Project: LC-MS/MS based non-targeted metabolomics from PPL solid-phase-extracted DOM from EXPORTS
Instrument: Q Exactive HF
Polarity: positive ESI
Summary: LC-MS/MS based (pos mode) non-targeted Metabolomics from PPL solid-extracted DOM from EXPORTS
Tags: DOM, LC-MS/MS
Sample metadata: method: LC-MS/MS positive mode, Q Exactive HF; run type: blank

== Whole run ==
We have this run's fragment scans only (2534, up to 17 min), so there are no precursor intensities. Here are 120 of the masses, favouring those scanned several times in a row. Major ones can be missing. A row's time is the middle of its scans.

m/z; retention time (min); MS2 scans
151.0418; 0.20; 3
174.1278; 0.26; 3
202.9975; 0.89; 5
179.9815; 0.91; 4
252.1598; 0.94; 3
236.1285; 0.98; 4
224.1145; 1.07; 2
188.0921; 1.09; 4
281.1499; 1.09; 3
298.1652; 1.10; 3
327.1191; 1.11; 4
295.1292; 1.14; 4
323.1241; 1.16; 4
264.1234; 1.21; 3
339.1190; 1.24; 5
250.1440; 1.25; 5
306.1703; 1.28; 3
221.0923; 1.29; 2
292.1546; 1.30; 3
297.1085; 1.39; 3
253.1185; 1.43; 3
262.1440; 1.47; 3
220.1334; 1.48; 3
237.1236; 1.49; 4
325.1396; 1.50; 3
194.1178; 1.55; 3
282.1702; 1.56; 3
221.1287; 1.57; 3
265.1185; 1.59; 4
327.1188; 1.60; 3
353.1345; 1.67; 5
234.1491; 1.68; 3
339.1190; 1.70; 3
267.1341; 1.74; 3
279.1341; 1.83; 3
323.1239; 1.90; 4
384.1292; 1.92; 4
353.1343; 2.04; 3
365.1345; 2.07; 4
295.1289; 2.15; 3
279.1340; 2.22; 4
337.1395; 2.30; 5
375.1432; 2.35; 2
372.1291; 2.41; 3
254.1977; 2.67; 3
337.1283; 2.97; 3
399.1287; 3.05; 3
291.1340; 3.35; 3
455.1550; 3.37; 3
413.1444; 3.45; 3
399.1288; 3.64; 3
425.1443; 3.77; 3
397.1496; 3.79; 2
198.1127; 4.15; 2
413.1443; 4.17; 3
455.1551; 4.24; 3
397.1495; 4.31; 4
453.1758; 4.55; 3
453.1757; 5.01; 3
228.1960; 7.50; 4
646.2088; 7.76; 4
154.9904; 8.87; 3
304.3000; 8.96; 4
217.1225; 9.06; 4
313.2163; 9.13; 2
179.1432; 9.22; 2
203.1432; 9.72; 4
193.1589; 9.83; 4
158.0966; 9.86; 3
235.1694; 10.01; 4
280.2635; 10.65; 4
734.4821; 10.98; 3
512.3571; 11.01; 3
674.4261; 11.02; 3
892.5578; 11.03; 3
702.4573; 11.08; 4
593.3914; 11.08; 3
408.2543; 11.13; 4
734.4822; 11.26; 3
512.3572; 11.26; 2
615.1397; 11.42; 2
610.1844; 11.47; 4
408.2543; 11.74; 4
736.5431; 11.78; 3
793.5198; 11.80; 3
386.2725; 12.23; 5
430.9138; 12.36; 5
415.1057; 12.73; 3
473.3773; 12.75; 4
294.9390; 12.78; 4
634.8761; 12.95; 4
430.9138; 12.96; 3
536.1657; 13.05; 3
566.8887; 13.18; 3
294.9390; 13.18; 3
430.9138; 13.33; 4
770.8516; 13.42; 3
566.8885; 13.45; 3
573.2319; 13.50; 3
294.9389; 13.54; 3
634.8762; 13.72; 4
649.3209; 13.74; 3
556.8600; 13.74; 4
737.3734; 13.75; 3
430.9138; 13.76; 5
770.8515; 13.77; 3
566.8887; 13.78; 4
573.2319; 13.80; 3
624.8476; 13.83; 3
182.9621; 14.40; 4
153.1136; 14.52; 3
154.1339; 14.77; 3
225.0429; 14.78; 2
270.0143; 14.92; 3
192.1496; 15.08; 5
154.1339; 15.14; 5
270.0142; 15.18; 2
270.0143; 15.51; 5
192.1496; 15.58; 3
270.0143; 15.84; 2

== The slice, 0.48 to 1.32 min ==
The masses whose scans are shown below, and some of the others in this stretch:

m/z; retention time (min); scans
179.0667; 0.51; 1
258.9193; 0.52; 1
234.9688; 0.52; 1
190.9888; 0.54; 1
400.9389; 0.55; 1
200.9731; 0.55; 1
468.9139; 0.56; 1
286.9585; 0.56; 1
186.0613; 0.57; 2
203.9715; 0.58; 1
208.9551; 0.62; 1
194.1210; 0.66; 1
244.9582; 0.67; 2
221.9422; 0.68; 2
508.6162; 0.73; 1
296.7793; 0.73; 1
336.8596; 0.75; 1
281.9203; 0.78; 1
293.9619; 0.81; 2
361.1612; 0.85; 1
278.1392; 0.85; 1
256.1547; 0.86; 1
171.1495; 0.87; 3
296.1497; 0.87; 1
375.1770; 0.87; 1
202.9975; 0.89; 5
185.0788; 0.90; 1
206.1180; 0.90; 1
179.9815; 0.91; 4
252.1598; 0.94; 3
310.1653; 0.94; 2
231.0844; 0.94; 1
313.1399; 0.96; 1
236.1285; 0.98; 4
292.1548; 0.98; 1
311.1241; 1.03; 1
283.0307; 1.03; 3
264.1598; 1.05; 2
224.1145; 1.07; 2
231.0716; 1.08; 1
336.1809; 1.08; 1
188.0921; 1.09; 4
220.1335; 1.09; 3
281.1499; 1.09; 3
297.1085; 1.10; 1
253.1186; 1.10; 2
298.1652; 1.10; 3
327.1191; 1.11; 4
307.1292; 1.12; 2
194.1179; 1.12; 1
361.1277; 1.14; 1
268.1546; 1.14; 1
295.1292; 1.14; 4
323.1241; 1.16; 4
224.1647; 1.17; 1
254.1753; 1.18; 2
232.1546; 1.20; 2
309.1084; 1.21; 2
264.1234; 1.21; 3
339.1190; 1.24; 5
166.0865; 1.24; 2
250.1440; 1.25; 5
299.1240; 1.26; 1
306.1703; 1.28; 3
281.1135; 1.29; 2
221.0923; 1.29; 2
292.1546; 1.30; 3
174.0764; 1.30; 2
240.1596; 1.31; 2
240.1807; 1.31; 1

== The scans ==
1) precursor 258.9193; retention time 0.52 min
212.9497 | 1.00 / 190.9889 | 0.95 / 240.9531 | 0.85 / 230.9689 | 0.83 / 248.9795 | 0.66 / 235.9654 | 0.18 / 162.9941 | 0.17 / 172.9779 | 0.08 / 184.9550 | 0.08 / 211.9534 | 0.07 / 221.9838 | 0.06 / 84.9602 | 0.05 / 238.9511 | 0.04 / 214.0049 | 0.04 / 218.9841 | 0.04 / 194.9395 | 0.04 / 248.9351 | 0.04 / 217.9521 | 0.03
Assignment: Likely inorganic or metal-containing ion.

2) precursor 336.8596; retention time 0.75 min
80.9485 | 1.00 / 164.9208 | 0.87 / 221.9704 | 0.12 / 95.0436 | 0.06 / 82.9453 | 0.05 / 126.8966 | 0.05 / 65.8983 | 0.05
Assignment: Likely inorganic or metal-containing ion.

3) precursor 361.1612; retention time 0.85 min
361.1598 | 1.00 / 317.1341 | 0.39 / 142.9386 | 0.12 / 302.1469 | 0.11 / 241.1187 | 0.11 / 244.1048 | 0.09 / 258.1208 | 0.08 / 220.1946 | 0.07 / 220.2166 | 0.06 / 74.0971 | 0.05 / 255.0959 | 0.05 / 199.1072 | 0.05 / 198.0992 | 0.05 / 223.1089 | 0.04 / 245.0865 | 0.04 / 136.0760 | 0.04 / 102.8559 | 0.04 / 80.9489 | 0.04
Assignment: Best ion formula, uncertain: C15H25N2O8+. Another ion of the same compound would help confirm this.

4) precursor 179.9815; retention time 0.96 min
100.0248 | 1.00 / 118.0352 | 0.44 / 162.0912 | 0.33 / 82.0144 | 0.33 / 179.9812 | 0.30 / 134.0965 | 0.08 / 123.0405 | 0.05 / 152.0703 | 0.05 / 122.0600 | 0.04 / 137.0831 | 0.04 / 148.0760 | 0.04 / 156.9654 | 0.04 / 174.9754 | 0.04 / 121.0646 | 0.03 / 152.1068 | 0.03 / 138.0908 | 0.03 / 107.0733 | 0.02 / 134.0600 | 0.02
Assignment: Neutral losses: SO3 to 100.0248. Formula: undetermined. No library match.

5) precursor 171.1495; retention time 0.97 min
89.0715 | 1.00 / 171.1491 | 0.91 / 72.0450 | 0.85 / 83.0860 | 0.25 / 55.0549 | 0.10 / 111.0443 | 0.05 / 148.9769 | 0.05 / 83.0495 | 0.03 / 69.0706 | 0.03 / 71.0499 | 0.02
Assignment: Ion C9H19N2O+, likely [M+H]+ of C9H18N2O; structure open.
Ranked candidates for C9H18N2O [M+H]+: 3-Cyclohexyl-1,1-dimethylurea, CN(C)C(=O)NC1CCCCC1, p=0.14; other, p=0.86
Peaks: m/z 55.0549 C4H7+ loss of C5H12N2O; m/z 72.0450 C3H6NO+ loss of C6H13N; m/z 83.0860 C6H11+ loss of C3H8N2O; m/z 89.0715 C3H9N2O+ loss of C6H10; m/z 171.1491 precursor

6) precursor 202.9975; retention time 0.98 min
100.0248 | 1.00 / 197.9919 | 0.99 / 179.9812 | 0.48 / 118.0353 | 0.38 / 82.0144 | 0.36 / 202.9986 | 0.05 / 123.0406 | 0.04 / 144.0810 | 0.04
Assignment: Probably not a sample metabolite as such: magnesium adduct ion, MgC4H7N2O4S+.

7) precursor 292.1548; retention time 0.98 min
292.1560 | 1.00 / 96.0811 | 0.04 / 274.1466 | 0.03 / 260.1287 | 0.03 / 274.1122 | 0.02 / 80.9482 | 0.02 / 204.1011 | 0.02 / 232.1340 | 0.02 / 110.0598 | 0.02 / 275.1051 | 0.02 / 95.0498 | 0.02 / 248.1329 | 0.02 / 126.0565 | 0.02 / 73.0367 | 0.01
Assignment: Ion C16H22NO4+, likely [M+H]+ of C16H21NO4; structure open.

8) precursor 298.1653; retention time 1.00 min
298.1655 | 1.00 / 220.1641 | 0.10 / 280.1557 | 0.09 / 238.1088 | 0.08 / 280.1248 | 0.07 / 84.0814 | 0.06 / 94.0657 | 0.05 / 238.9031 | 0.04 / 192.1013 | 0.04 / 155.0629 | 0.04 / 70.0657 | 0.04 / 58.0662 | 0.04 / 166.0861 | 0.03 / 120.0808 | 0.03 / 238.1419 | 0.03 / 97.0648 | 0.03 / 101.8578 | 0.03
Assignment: Best ion formula, uncertain: C15H24NO5+. Another ion of the same compound would help confirm this.
Peaks: m/z 58.0662 C3H8N+; m/z 70.0657 C4H8N+; m/z 84.0814 C5H10N+; m/z 94.0657 C6H8N+; m/z 97.0648 C6H9O+; m/z 120.0808 C8H10N+ loss of C7H14O5; m/z 166.0861 C9H12NO2+ loss of C6H12O3; m/z 238.1088 C12H16NO4+ loss of C3H8O; m/z 280.1557 C15H22NO4+ loss of H2O; m/z 298.1655 precursor

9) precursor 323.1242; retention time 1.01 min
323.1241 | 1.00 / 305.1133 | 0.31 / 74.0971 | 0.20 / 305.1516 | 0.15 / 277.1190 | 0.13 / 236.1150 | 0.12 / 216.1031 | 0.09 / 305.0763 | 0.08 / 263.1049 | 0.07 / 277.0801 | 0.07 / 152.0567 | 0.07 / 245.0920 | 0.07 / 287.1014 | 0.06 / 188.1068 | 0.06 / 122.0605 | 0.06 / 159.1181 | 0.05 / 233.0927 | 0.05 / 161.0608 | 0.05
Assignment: Ion C15H19N2O6+, likely [M+H]+ of C15H18N2O6; structure open.
Peaks: m/z 74.0971 C4H12N+; m/z 122.0605 C7H8NO+; m/z 152.0567 C4H10NO5+ loss of C11H9NO; m/z 159.1181 C12H15+ loss of C3H4N2O6; m/z 161.0608 C10H9O2+ loss of C5H10N2O4; m/z 188.1068 C12H14NO+ loss of C3H5NO5; m/z 216.1031 C13H14NO2+ loss of C2H5NO4; m/z 233.0927 C12H13N2O3+ loss of C3H6O3; m/z 245.0920 C13H13N2O3+ loss of C2H6O3; m/z 277.1190 C14H17N2O4+ loss of CH2O2; m/z 305.1133 C15H17N2O5+ loss of H2O; m/z 323.1241 precursor

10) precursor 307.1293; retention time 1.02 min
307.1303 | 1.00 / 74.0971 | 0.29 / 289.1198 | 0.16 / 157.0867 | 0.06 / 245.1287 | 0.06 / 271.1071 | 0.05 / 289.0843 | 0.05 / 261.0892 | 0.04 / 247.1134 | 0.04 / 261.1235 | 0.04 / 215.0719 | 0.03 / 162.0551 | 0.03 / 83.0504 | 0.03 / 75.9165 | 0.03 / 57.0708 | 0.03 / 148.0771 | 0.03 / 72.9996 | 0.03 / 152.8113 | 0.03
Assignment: Best ion formula, uncertain: C15H19N2O5+. This scan alone may not settle the call.
Peaks: m/z 57.0708 C4H9+; m/z 74.0971 C4H12N+; m/z 148.0771 C9H10NO+ loss of C6H9NO4; m/z 157.0867 C8H13O3+ loss of C7H6N2O2; m/z 162.0551 C9H8NO2+ loss of C6H11NO3; m/z 215.0719 C13H11O3+ loss of C2H8N2O2; m/z 245.1287 C14H17N2O2+ loss of CH2O3; m/z 261.1235 C14H17N2O3+ loss of CH2O2; m/z 289.1198 C15H17N2O4+ loss of H2O; m/z 307.1303 precursor

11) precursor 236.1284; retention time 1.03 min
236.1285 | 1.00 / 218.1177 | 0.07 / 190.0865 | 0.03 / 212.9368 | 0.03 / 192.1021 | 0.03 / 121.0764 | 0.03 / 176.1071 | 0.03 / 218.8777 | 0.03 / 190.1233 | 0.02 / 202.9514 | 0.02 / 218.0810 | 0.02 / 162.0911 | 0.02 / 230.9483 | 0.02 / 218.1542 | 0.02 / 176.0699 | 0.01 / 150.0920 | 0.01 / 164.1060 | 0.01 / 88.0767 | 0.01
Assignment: Best ion formula, uncertain: C13H18NO3+.
Peaks: m/z 88.0767 C4H10NO+ loss of C9H8O2; m/z 150.0920 C9H12NO+ loss of C4H6O2; m/z 162.0911 C10H12NO+ loss of C3H6O2; m/z 176.1071 C11H14NO+ loss of C2H4O2; m/z 190.0865 C11H12NO2+ loss of C2H6O; m/z 190.1233 C12H16NO+ loss of CH2O2; m/z 192.1021 C11H14NO2+ loss of C2H4O; m/z 218.1177 C13H16NO2+ loss of H2O; m/z 236.1285 precursor

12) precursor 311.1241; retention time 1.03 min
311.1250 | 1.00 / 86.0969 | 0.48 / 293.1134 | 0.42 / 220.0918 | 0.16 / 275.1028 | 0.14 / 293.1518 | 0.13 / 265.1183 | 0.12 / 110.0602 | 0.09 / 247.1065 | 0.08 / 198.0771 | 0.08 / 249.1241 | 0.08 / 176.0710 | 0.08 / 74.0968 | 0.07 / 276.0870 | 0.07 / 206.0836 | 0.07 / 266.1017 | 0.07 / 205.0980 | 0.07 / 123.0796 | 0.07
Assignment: Ion C14H19N2O6+, likely [M+H]+ of C14H18N2O6; structure open.
Ranked candidates for C14H18N2O6 [M+H]+: O=C(O)CCCCN=CC=C1C=C(C(=O)O)NC(C(=O)O)C1, p=0.19; Valine-betaxanthin, CC(C)C(N=CC=C1C=C(C(=O)O)NC(C(=O)O)C1)C(=O)O, p=0.03; other, p=0.78
Peaks: m/z 74.0968 C4H12N+; m/z 86.0969 C5H12N+; m/z 110.0602 C6H8NO+; m/z 176.0710 C10H10NO2+ loss of C4H9NO4; m/z 198.0771 C9H12NO4+ loss of C5H7NO2; m/z 205.0980 C11H13N2O2+ loss of C3H6O4; m/z 249.1241 C13H17N2O3+ loss of CH2O3; m/z 265.1183 C13H17N2O4+ loss of CH2O2; m/z 275.1028 C14H15N2O4+ loss of 2 H2O; m/z 276.0870 C14H14NO5+ loss of H2O + NH3; m/z 293.1134 C14H17N2O5+ loss of H2O; m/z 311.1250 precursor

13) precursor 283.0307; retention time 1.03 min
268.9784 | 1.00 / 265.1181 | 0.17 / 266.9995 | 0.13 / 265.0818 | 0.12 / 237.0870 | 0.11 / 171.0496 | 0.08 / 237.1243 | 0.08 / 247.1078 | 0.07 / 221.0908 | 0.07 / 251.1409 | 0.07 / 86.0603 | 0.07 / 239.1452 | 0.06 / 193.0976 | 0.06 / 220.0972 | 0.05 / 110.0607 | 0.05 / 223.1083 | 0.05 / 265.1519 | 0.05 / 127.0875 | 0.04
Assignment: Formula: undetermined. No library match.

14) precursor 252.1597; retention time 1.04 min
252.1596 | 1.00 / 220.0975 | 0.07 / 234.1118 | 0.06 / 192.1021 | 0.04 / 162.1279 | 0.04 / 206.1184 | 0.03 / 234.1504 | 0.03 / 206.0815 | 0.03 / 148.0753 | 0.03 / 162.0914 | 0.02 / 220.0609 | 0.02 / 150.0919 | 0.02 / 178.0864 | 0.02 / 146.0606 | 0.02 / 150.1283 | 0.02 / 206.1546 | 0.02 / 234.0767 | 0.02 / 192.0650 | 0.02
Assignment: Ion C14H22NO3+, likely [M+H]+ of C14H21NO3; structure open.
Peaks: m/z 148.0753 C9H10NO+ loss of C5H12O2; m/z 150.0919 C9H12NO+ loss of C5H10O2; m/z 150.1283 C10H16N+ loss of C4H6O3; m/z 162.0914 C10H12NO+ loss of C4H10O2; m/z 162.1279 C11H16N+ loss of C3H6O3; m/z 178.0864 C10H12NO2+ loss of C4H10O; m/z 192.1021 C11H14NO2+ loss of C3H8O; m/z 206.1184 C12H16NO2+ loss of C2H6O; m/z 206.1546 C13H20NO+ loss of CH2O2; m/z 234.1504 C14H20NO2+ loss of H2O; m/z 252.1596 precursor

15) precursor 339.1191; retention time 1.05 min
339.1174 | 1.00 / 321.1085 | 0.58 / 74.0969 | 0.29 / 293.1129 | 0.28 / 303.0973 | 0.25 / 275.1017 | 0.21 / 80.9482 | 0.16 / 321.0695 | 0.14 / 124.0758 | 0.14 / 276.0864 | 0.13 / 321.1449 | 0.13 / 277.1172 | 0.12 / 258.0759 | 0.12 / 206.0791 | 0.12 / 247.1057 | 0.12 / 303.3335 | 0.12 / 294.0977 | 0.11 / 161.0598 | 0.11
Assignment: Neutral losses: H2O to 321.1085, CH3NO to 294.0977. Fragments with one fitting formula: 124.0758 C7H10NO+, 74.0969 C4H12N+. Formula: undetermined. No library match.

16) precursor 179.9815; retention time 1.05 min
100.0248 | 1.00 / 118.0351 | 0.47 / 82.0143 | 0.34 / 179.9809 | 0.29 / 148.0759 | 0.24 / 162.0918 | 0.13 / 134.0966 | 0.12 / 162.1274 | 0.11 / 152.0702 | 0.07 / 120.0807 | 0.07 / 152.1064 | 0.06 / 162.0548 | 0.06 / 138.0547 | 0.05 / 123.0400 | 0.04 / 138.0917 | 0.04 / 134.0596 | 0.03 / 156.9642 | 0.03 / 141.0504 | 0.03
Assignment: Neutral losses: SO3 to 100.0248. Formula: undetermined. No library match.

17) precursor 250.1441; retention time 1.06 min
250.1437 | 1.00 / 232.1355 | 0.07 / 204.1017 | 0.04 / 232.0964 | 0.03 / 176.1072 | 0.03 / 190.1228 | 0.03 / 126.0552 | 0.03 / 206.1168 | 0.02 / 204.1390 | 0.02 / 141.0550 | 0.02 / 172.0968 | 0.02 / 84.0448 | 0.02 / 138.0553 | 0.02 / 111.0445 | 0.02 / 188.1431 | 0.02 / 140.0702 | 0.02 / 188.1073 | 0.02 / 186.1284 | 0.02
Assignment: Ion formula C14H20NO3+; adduct and structure open.
Peaks: m/z 84.0448 C4H6NO+ loss of C10H14O2; m/z 111.0445 C6H7O2+ loss of C8H13NO; m/z 126.0552 C6H8NO2+ loss of C8H12O; m/z 138.0553 C7H8NO2+ loss of C7H12O; m/z 140.0702 C7H10NO2+ loss of C7H10O; m/z 141.0550 C7H9O3+ loss of C7H11N; m/z 172.0968 C8H14NO3+ loss of C6H6; m/z 176.1072 C11H14NO+ loss of C3H6O2; m/z 186.1284 C13H16N+ loss of CH2O2 + H2O; m/z 188.1073 C12H14NO+ loss of C2H6O2; m/z 188.1431 C13H18N+ loss of CH2O3; m/z 190.1228 C12H16NO+ loss of C2H4O2; m/z 204.1017 C12H14NO2+ loss of C2H6O; m/z 204.1390 C13H18NO+ loss of CH2O2; m/z 250.1437 precursor

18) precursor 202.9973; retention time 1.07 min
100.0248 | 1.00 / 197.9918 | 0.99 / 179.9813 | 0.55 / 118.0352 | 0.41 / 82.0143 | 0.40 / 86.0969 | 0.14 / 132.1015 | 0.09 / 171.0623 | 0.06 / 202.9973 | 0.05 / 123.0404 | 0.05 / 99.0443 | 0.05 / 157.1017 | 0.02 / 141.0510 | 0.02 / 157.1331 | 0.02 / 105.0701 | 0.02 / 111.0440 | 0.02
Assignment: Probably not a sample metabolite as such: magnesium adduct ion, MgC4H7N2O4S+.

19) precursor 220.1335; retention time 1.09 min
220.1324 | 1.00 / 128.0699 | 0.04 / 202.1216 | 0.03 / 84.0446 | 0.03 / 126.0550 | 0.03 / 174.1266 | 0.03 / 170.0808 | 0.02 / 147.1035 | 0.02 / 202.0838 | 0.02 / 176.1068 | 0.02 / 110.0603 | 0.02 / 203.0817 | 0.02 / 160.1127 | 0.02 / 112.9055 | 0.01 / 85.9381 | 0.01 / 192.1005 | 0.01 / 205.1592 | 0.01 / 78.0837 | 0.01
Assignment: Neutral losses: C2H4O2 to 160.1127. Fragments with one fitting formula: 160.1127 C11H14N+, 126.0550 C6H8NO2+, 110.0603 C6H8NO+, 84.0446 C4H6NO+. Formula: undetermined. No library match.

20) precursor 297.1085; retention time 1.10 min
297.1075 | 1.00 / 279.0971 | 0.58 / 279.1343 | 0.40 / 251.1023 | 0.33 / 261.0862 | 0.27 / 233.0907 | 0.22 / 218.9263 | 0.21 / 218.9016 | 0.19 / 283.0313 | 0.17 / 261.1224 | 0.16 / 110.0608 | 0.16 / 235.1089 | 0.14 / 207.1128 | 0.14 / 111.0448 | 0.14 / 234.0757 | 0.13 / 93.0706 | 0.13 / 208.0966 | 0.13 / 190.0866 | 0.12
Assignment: Ion C13H17N2O6+, likely [M+H]+ of C13H16N2O6; structure open.

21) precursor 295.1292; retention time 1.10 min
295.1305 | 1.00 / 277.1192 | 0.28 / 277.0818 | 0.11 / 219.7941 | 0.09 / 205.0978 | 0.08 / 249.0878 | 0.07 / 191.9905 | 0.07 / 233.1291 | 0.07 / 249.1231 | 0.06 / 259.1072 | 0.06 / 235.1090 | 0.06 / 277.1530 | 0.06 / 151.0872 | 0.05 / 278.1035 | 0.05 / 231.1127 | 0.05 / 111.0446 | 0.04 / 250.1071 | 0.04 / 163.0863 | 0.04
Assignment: Best ion formula, uncertain: C14H19N2O5+.
Peaks: m/z 111.0446 C6H7O2+ loss of C8H12N2O3; m/z 151.0872 C8H11N2O+ loss of C6H8O4; m/z 163.0863 C9H11N2O+ loss of C5H8O4; m/z 205.0978 C11H13N2O2+ loss of C3H6O3; m/z 231.1127 C13H15N2O2+ loss of CH2O2 + H2O; m/z 233.1291 C13H17N2O2+ loss of CH2O3; m/z 235.1090 C12H15N2O3+ loss of C2H4O2; m/z 249.0878 C12H13N2O4+ loss of C2H6O; m/z 277.1192 C14H17N2O4+ loss of H2O; m/z 278.1035 C14H16NO5+ loss of NH3; m/z 295.1305 precursor

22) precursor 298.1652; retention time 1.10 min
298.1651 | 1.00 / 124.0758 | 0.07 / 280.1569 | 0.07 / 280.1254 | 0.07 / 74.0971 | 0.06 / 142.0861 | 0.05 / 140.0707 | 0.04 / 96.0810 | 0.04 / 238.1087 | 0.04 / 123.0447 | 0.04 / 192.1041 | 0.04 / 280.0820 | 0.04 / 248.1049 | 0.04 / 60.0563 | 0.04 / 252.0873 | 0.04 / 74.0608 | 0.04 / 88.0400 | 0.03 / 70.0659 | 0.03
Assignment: Best ion formula, uncertain: C15H24NO5+.
Ranked candidates for C15H23NO5 [M+H]+: C=CCC1CC(C(=O)OCC)N(C(=O)OC(C)(C)C)C1=O, p=0.14; CCC=C1CC(C(=O)OCC)N(C(=O)OC(C)(C)C)C1=O, p=0.03; other, p=0.83
Peaks: m/z 70.0659 C4H8N+; m/z 74.0608 C3H8NO+; m/z 74.0971 C4H12N+; m/z 88.0400 C3H6NO2+; m/z 96.0810 C6H10N+; m/z 123.0447 C7H7O2+ loss of C8H17NO3; m/z 124.0758 C7H10NO+ loss of C8H14O4; m/z 140.0707 C7H10NO2+ loss of C8H14O3; m/z 142.0861 C7H12NO2+ loss of C8H12O3; m/z 238.1087 C12H16NO4+ loss of C3H8O; m/z 248.1049 C14H16O4+•; m/z 298.1651 precursor

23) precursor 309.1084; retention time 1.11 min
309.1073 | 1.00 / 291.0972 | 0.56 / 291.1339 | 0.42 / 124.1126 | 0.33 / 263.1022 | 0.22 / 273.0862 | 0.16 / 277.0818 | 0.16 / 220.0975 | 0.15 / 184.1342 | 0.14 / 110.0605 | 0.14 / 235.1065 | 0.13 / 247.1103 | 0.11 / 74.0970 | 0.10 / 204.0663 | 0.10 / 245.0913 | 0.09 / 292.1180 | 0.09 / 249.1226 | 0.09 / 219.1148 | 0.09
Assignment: Fragments with one fitting formula: 124.1126 C8H14N+, 110.0605 C6H8NO+, 74.0970 C4H12N+. Formula: undetermined. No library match.

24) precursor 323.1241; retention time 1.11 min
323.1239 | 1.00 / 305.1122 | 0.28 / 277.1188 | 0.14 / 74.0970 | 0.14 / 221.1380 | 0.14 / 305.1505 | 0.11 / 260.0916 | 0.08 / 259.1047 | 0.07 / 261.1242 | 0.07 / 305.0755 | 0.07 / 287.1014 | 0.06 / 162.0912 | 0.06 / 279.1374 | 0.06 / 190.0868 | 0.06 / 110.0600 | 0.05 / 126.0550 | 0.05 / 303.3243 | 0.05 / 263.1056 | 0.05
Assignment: Ion formula C15H19N2O6+; adduct and structure open.

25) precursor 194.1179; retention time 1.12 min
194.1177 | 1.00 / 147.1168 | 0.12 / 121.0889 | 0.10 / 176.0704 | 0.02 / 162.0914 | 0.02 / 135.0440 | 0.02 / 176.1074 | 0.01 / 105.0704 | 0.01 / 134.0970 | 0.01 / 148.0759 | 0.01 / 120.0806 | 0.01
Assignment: Ion formula C11H16NO2+; adduct and structure open.

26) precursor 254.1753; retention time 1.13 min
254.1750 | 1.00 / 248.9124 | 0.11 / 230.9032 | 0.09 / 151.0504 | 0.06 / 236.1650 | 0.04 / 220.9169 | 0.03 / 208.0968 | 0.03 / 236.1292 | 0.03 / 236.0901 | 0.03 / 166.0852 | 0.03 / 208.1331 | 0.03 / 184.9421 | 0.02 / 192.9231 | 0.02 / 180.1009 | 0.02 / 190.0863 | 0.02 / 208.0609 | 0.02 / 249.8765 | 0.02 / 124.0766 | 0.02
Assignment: Ion formula C14H24NO3+; adduct and structure open. Another ion of the same compound would help confirm this.

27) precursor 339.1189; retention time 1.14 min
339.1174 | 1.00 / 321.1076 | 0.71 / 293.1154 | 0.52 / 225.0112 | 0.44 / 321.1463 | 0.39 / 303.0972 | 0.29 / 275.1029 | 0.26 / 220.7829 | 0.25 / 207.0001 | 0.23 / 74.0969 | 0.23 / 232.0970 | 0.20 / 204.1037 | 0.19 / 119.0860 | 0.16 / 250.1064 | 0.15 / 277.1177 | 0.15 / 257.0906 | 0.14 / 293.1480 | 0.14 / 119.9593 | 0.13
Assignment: Ion C15H19N2O7+, likely [M+H]+ of C15H18N2O7; structure open.

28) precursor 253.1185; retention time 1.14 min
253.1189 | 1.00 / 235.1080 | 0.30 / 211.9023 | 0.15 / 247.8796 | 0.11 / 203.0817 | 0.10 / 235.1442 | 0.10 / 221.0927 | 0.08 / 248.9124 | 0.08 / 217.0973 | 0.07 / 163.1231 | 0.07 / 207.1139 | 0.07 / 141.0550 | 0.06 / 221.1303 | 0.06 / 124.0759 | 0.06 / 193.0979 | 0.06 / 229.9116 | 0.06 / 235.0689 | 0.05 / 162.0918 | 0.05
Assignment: Best ion formula, uncertain: C12H17N2O4+.
Ranked candidates for C12H16N2O4 [M+H]+: 3-ethyl-2,5-pyrazinedipropanoic acid, CCc1nc(CCC(=O)O)cnc1CCC(=O)O, p=0.26; other, p=0.74
Peaks: m/z 124.0759 C7H10NO+ loss of C5H7NO3; m/z 141.0550 C7H9O3+ loss of C5H8N2O; m/z 162.0918 C10H12NO+ loss of C2H5NO3; m/z 163.1231 C10H15N2+ loss of C2H2O4; m/z 193.0979 C10H13N2O2+ loss of C2H4O2; m/z 203.0817 C11H11N2O2+; m/z 207.1139 C11H15N2O2+ loss of CH2O2; m/z 217.0973 C12H13N2O2+ loss of 2 H2O; m/z 221.0927 C11H13N2O3+ loss of CH4O; m/z 235.1080 C12H15N2O3+ loss of H2O; m/z 253.1189 precursor

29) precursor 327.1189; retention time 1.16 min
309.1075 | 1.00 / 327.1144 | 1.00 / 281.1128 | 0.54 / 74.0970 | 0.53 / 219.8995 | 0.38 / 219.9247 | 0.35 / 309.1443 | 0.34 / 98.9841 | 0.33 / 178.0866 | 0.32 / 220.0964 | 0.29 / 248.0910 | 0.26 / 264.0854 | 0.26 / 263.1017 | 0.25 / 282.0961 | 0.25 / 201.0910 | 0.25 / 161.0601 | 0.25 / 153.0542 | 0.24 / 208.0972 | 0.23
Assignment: Best ion formula, uncertain: C14H19N2O7+.

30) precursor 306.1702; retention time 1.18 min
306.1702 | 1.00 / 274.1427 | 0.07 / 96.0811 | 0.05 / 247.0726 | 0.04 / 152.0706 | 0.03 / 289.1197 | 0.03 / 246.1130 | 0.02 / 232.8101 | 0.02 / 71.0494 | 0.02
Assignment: Best ion formula, uncertain: C17H24NO4+. This scan alone may not settle the call.

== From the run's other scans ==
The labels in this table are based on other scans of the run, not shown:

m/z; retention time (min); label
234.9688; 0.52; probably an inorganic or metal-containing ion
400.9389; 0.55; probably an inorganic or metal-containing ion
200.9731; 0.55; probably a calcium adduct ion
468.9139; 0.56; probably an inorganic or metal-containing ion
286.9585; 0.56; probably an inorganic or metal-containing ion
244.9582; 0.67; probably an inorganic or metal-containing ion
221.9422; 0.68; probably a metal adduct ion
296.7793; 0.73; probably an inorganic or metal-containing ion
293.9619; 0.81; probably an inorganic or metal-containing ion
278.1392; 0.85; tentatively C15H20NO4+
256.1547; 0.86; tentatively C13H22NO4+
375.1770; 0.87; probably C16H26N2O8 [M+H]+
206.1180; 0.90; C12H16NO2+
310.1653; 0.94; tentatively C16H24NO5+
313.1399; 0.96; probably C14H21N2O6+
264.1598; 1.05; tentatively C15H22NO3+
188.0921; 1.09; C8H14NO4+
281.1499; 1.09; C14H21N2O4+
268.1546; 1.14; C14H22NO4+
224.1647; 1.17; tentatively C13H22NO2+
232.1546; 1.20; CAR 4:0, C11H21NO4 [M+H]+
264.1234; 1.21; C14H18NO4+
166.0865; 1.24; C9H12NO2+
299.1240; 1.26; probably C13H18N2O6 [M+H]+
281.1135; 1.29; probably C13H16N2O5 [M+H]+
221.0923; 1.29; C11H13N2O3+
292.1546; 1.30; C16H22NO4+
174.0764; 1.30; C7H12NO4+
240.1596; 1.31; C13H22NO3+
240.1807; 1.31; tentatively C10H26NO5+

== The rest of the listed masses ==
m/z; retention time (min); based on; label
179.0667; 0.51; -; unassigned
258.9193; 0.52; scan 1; probably an inorganic or metal-containing ion
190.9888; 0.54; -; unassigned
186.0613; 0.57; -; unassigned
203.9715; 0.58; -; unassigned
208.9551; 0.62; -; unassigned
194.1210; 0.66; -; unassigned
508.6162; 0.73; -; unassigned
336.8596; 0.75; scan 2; probably an inorganic or metal-containing ion
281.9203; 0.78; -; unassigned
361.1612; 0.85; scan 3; tentatively C15H25N2O8+
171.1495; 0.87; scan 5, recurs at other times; probably C9H18N2O [M+H]+ (perhaps background, or a peak's tail)
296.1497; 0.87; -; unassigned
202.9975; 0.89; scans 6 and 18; probably a magnesium adduct ion
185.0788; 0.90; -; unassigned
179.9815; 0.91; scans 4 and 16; unassigned
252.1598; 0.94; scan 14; probably C14H21NO3 [M+H]+
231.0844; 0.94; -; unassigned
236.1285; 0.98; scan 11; tentatively C13H18NO3+
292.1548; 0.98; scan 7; probably C16H21NO4 [M+H]+
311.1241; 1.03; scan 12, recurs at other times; probably C14H18N2O6 [M+H]+ (perhaps background, or a peak's tail)
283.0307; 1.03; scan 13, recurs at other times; unassigned (perhaps background, or a peak's tail)
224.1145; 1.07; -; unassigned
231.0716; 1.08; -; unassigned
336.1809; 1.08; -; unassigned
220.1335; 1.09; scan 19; unassigned
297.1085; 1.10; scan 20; probably C13H16N2O6 [M+H]+
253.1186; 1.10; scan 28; tentatively C12H17N2O4+
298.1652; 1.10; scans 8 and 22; tentatively C15H24NO5+
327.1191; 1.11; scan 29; tentatively C14H19N2O7+
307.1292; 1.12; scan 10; tentatively C15H19N2O5+
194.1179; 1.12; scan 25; probably C11H16NO2+
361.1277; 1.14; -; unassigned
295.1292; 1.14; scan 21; tentatively C14H19N2O5+
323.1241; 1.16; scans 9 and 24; probably C15H18N2O6 [M+H]+
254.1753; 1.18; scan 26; probably C14H24NO3+
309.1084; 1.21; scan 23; unassigned
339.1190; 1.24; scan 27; probably C15H18N2O7 [M+H]+
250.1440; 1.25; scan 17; C14H20NO3+
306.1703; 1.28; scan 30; tentatively C17H24NO4+